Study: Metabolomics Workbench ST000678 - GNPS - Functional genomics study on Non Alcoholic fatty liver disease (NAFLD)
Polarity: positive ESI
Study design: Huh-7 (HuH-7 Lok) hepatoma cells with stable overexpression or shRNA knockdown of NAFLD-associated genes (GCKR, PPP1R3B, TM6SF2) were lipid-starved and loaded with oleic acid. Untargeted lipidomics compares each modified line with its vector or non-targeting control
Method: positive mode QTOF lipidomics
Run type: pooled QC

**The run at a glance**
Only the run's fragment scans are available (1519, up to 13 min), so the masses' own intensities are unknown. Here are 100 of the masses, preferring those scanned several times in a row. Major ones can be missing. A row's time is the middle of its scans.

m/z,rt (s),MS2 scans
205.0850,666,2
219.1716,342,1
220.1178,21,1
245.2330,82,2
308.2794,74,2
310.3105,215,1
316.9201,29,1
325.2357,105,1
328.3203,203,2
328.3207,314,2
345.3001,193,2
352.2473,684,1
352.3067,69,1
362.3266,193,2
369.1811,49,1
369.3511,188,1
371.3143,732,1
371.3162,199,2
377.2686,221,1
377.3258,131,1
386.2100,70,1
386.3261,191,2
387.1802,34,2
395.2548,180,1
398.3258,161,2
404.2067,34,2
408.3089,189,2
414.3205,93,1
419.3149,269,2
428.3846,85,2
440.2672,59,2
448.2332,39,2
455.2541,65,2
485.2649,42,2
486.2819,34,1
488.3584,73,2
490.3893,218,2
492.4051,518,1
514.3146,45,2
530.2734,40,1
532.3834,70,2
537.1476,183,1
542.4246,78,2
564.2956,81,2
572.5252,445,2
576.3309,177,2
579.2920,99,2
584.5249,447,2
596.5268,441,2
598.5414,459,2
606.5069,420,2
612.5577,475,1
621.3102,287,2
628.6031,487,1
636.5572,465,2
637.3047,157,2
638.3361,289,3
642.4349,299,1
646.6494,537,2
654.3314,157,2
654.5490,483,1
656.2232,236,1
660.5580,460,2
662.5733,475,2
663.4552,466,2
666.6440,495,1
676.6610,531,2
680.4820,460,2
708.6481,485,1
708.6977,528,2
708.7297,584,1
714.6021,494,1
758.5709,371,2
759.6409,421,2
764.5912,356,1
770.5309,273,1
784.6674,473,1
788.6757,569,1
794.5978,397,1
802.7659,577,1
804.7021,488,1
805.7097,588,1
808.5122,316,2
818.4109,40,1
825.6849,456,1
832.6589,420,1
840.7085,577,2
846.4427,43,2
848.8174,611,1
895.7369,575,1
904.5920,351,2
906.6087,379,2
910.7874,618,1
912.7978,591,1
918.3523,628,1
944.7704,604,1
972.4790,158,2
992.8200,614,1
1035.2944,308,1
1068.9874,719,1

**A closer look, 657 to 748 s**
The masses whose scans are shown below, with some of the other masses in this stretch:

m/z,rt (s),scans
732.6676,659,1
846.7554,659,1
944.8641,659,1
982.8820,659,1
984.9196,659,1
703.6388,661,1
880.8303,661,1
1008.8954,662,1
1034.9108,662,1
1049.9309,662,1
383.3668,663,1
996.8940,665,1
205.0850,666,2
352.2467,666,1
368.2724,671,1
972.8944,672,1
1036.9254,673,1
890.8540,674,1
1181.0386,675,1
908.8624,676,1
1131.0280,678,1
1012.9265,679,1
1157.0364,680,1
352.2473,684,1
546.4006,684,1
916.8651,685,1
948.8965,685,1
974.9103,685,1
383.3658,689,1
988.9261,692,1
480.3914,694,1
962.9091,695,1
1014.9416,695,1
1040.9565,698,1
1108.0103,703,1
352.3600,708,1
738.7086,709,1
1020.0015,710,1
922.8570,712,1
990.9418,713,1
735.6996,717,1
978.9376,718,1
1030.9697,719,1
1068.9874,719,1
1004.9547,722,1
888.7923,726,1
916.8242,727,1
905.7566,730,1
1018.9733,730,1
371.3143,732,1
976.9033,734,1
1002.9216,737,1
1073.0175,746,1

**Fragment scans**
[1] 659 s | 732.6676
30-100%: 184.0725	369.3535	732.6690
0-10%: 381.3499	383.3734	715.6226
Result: cholesteryl ester; CE 23:4; C50H82O2; [M+NH4]+.
Annotated peaks: m/z 369.3535 C27H45+ | m/z 732.6690 C50H86NO2+ (precursor)

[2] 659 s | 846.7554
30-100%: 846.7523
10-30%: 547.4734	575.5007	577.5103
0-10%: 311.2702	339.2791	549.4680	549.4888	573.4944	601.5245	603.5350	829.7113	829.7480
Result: The ion is C53H100NO6+.
Annotated peaks: m/z 547.4734 C35H63O4+ | m/z 549.4888 C35H65O4+ | m/z 575.5007 C37H67O4+ | m/z 603.5350 C39H71O4+ | m/z 846.7523 C53H100NO6+ (precursor)

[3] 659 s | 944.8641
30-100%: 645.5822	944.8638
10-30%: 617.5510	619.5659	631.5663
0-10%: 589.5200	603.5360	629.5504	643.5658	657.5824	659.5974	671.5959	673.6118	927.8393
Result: [M+NH4]+ of TG 57:3, C60H110O6 (rule-based lipid annotation).
Annotated peaks: m/z 589.5200 C38H69O4+ | m/z 603.5360 C39H71O4+ | m/z 617.5510 C40H73O4+ | m/z 619.5659 C40H75O4+ | m/z 629.5504 C41H73O4+ | m/z 631.5663 C41H75O4+ | m/z 643.5658 C42H75O4+ | m/z 645.5822 C42H77O4+ | m/z 657.5824 C43H77O4+ | m/z 659.5974 C43H79O4+ | m/z 671.5959 C44H79O4+ | m/z 673.6118 C44H81O4+ | m/z 927.8393 C60H111O6+ (loss of NH3) | m/z 944.8638 C60H114NO6+ (precursor)

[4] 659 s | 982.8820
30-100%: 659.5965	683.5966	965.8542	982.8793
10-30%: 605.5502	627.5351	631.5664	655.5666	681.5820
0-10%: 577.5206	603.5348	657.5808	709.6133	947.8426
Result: Level 3: TG 60:5 | C63H112O6 | [M+NH4]+.
Annotated peaks: m/z 577.5206 C37H69O4+ | m/z 603.5348 C39H71O4+ | m/z 605.5502 C39H73O4+ | m/z 627.5351 C41H71O4+ | m/z 631.5664 C41H75O4+ | m/z 655.5666 C43H75O4+ | m/z 657.5808 C43H77O4+ | m/z 659.5965 C43H79O4+ | m/z 681.5820 C45H77O4+ | m/z 683.5966 C45H79O4+ | m/z 709.6133 C47H81O4+ | m/z 947.8426 C63H111O5+ (loss of H2O + NH3) | m/z 965.8542 C63H113O6+ (loss of NH3) | m/z 982.8793 C63H116NO6+ (precursor)

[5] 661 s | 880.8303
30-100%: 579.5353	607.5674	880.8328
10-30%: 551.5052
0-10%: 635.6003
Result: Level 3: TG 52:0 | C55H106O6 | [M+NH4]+. Only the total of carbons and double bonds is known.
Annotated peaks: m/z 551.5052 C35H67O4+ | m/z 579.5353 C37H71O4+ | m/z 607.5674 C39H75O4+ | m/z 880.8328 C55H110NO6+ (precursor)

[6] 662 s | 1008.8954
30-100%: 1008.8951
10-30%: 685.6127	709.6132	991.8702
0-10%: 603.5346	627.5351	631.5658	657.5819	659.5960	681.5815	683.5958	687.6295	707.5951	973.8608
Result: [M+NH4]+ of TG 62:6, C65H114O6 (rule-based lipid annotation).
Annotated peaks: m/z 603.5346 C39H71O4+ | m/z 627.5351 C41H71O4+ | m/z 631.5658 C41H75O4+ | m/z 657.5819 C43H77O4+ | m/z 659.5960 C43H79O4+ | m/z 681.5815 C45H77O4+ | m/z 683.5958 C45H79O4+ | m/z 685.6127 C45H81O4+ | m/z 687.6295 C45H83O4+ | m/z 707.5951 C47H79O4+ | m/z 709.6132 C47H81O4+ | m/z 973.8608 C65H113O5+ (loss of H2O + NH3) | m/z 991.8702 C65H115O6+ (loss of NH3) | m/z 1008.8951 C65H118NO6+ (precursor)

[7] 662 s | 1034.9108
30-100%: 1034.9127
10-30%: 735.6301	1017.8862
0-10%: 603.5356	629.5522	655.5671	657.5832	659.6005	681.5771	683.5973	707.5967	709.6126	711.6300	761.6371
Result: Likely formula C67H116O6 ([M+NH4]+, ion C67H120NO6+). Likely class: Glycerolipids.
Annotated peaks: m/z 603.5356 C39H71O4+ | m/z 629.5522 C41H73O4+ | m/z 655.5671 C43H75O4+ | m/z 657.5832 C43H77O4+ | m/z 659.6005 C43H79O4+ | m/z 681.5771 C45H77O4+ | m/z 683.5973 C45H79O4+ | m/z 707.5967 C47H79O4+ | m/z 709.6126 C47H81O4+ | m/z 711.6300 C47H83O4+ | m/z 735.6301 C49H83O4+ | m/z 1017.8862 C67H117O6+ (loss of NH3) | m/z 1034.9127 C67H120NO6+ (precursor)

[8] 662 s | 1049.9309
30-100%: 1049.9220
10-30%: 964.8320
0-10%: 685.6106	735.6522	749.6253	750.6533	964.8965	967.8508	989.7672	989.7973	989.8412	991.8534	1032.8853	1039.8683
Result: Best ion formula, uncertain: C67H121N2O6+. Another ion of the same compound would help confirm this.
Annotated peaks: m/z 735.6522 C46H87O6+ | m/z 964.8320 C62H110NO6+ (loss of C5H11N) | m/z 1049.9220 C67H121N2O6+ (precursor)

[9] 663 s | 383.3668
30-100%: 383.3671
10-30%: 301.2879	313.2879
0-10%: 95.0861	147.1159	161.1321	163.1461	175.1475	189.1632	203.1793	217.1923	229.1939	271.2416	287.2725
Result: The ion is C28H47+.
Annotated peaks: m/z 95.0861 C7H11+ | m/z 147.1159 C11H15+ | m/z 161.1321 C12H17+ | m/z 175.1475 C13H19+ | m/z 189.1632 C14H21+ | m/z 203.1793 C15H23+ | m/z 229.1939 C17H25+ | m/z 271.2416 C20H31+ | m/z 287.2725 C21H35+ (loss of C7H12) | m/z 301.2879 C22H37+ (loss of C6H10) | m/z 313.2879 C23H37+ (loss of C5H10) | m/z 383.3671 C28H47+ (precursor)

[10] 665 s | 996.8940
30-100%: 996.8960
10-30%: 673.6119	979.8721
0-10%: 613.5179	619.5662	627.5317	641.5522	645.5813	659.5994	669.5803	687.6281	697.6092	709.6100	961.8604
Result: Level 3: TG 61:5 | C64H114O6 | [M+NH4]+.
Annotated peaks: m/z 613.5179 C40H69O4+ | m/z 619.5662 C40H75O4+ | m/z 627.5317 C41H71O4+ | m/z 641.5522 C42H73O4+ | m/z 645.5813 C42H77O4+ | m/z 659.5994 C43H79O4+ | m/z 669.5803 C44H77O4+ | m/z 673.6119 C44H81O4+ | m/z 687.6281 C45H83O4+ | m/z 697.6092 C46H81O4+ | m/z 709.6100 C47H81O4+ | m/z 961.8604 C64H113O5+ (loss of H2O + NH3) | m/z 979.8721 C64H115O6+ (loss of NH3) | m/z 996.8960 C64H118NO6+ (precursor)

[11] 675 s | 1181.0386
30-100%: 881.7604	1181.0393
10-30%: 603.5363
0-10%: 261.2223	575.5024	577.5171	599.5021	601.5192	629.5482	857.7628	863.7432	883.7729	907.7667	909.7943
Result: Best ion formula, uncertain: C75H138NO8+.
Annotated peaks: m/z 261.2223 C18H29O+ | m/z 857.7628 C55H101O6+ | m/z 863.7432 C57H99O5+ | m/z 881.7604 C57H101O6+ | m/z 883.7729 C57H103O6+ | m/z 909.7943 C59H105O6+ | m/z 1181.0393 C75H138NO8+ (precursor)

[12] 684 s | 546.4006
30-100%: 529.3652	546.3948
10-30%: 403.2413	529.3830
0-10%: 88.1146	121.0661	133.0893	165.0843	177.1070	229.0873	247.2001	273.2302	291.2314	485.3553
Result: Best ion formula, uncertain: C29H56NO8+. This scan alone may not settle the call.

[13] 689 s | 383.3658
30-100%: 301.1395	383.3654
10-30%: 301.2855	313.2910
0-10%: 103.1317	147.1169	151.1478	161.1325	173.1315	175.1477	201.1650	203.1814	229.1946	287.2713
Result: By mass alone: 161.1325 C12H17+, 151.1478 C11H19+, 147.1169 C11H15+. No formula scored well. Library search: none.

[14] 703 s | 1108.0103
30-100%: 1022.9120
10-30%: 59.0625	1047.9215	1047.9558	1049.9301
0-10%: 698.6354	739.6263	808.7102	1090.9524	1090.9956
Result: Best ion formula, uncertain: C71H131N2O6+. Another ion of the same compound would help confirm this.
Annotated peaks: m/z 739.6263 C48H83O5+ | m/z 1022.9120 C66H120NO6+ (loss of C5H11N)

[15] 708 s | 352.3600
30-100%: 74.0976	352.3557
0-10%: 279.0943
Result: By mass alone: 74.0976 C4H12N+. Ranked ion formulas (unconfirmed): C23H46NO+, score 0.48. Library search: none.

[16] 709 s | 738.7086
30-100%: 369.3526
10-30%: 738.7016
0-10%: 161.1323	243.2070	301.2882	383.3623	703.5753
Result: Fragments are those of a cholesteryl ester. Mass fits CE 23:1, C50H88O2, as [M+NH4]+. The chain is known only by its carbons and double bonds.
Annotated peaks: m/z 161.1323 C12H17+ | m/z 369.3526 C27H45+

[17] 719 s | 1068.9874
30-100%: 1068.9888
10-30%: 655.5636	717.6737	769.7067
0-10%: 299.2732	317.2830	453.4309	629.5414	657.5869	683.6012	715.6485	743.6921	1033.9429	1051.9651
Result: Likely formula C69H126O6 ([M+NH4]+, ion C69H130NO6+).
Annotated peaks: m/z 299.2732 C22H35+ | m/z 317.2830 C22H37O+ | m/z 453.4309 C29H57O3+ | m/z 655.5636 C43H75O4+ | m/z 683.6012 C45H79O4+ | m/z 717.6737 C47H89O4+ | m/z 743.6921 C49H91O4+ | m/z 769.7067 C51H93O4+ | m/z 1051.9651 C69H127O6+ (loss of NH3) | m/z 1068.9888 C69H130NO6+ (precursor)

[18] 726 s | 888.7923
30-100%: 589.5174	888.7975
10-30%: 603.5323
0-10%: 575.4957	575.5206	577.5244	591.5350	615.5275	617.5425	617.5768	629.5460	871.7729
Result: Best ion formula, uncertain: C56H106NO6+.
Annotated peaks: m/z 589.5174 C38H69O4+ | m/z 591.5350 C38H71O4+ | m/z 603.5323 C39H71O4+ | m/z 871.7729 C56H103O6+ (loss of NH3) | m/z 888.7975 C56H106NO6+ (precursor)

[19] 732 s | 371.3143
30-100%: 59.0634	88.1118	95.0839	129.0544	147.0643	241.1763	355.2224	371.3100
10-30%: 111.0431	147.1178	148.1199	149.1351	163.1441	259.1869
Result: The ion is C22H43O4+. This scan alone may not settle the call.

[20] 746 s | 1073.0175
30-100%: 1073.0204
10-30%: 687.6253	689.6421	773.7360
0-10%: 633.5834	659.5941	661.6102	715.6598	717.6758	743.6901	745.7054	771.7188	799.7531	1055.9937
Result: Best ion formula, uncertain: C69H134NO6+.
Annotated peaks: m/z 633.5834 C41H77O4+ | m/z 659.5941 C43H79O4+ | m/z 661.6102 C43H81O4+ | m/z 687.6253 C45H83O4+ | m/z 689.6421 C45H85O4+ | m/z 715.6598 C47H87O4+ | m/z 717.6758 C47H89O4+ | m/z 743.6901 C49H91O4+ | m/z 745.7054 C49H93O4+ | m/z 771.7188 C51H95O4+ | m/z 773.7360 C51H97O4+ | m/z 799.7531 C53H99O4+ | m/z 1055.9937 C69H131O6+ (loss of NH3) | m/z 1073.0204 C69H134NO6+ (precursor)

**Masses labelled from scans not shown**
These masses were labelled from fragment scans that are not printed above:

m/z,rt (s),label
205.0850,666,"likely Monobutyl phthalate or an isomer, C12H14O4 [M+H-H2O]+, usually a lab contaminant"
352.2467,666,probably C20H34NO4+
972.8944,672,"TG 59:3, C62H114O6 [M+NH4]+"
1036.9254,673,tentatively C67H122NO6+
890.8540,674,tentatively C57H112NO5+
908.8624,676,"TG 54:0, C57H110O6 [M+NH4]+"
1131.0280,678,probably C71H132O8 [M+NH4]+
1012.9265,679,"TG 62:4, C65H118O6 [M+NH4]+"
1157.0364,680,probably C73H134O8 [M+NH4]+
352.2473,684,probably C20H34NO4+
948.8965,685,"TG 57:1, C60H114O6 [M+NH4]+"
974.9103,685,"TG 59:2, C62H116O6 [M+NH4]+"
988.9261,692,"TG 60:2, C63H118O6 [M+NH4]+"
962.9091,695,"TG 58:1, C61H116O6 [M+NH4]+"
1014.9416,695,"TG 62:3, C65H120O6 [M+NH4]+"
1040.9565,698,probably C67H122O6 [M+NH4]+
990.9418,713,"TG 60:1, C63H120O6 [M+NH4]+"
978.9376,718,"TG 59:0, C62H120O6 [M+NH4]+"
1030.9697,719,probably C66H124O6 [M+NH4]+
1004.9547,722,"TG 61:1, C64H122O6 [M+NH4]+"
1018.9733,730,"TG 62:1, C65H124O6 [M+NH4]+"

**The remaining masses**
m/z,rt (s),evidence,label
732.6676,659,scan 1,"CE 23:4, C50H82O2 [M+NH4]+"
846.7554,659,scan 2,C53H100NO6+
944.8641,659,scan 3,"TG 57:3, C60H110O6 [M+NH4]+"
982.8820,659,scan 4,"TG 60:5, C63H112O6 [M+NH4]+"
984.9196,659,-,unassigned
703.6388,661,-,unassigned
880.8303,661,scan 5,"TG 52:0, C55H106O6 [M+NH4]+"
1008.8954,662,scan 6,"TG 62:6, C65H114O6 [M+NH4]+"
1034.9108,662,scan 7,probably C67H116O6 [M+NH4]+
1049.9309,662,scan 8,tentatively C67H121N2O6+
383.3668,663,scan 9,C28H47+
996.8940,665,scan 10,"TG 61:5, C64H114O6 [M+NH4]+"
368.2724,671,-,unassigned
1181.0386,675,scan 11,tentatively C75H138NO8+
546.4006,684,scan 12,tentatively C29H56NO8+
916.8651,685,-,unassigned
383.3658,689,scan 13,unassigned
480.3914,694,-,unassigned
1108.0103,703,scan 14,tentatively C71H131N2O6+
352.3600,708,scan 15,unassigned
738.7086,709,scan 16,"CE 23:1, C50H88O2 [M+NH4]+"
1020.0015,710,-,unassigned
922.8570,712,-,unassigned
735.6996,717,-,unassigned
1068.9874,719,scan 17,probably C69H126O6 [M+NH4]+
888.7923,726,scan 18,tentatively C56H106NO6+
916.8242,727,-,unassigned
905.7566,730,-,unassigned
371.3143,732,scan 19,probably C22H43O4+
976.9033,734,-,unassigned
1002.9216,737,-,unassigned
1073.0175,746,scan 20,tentatively C69H134NO6+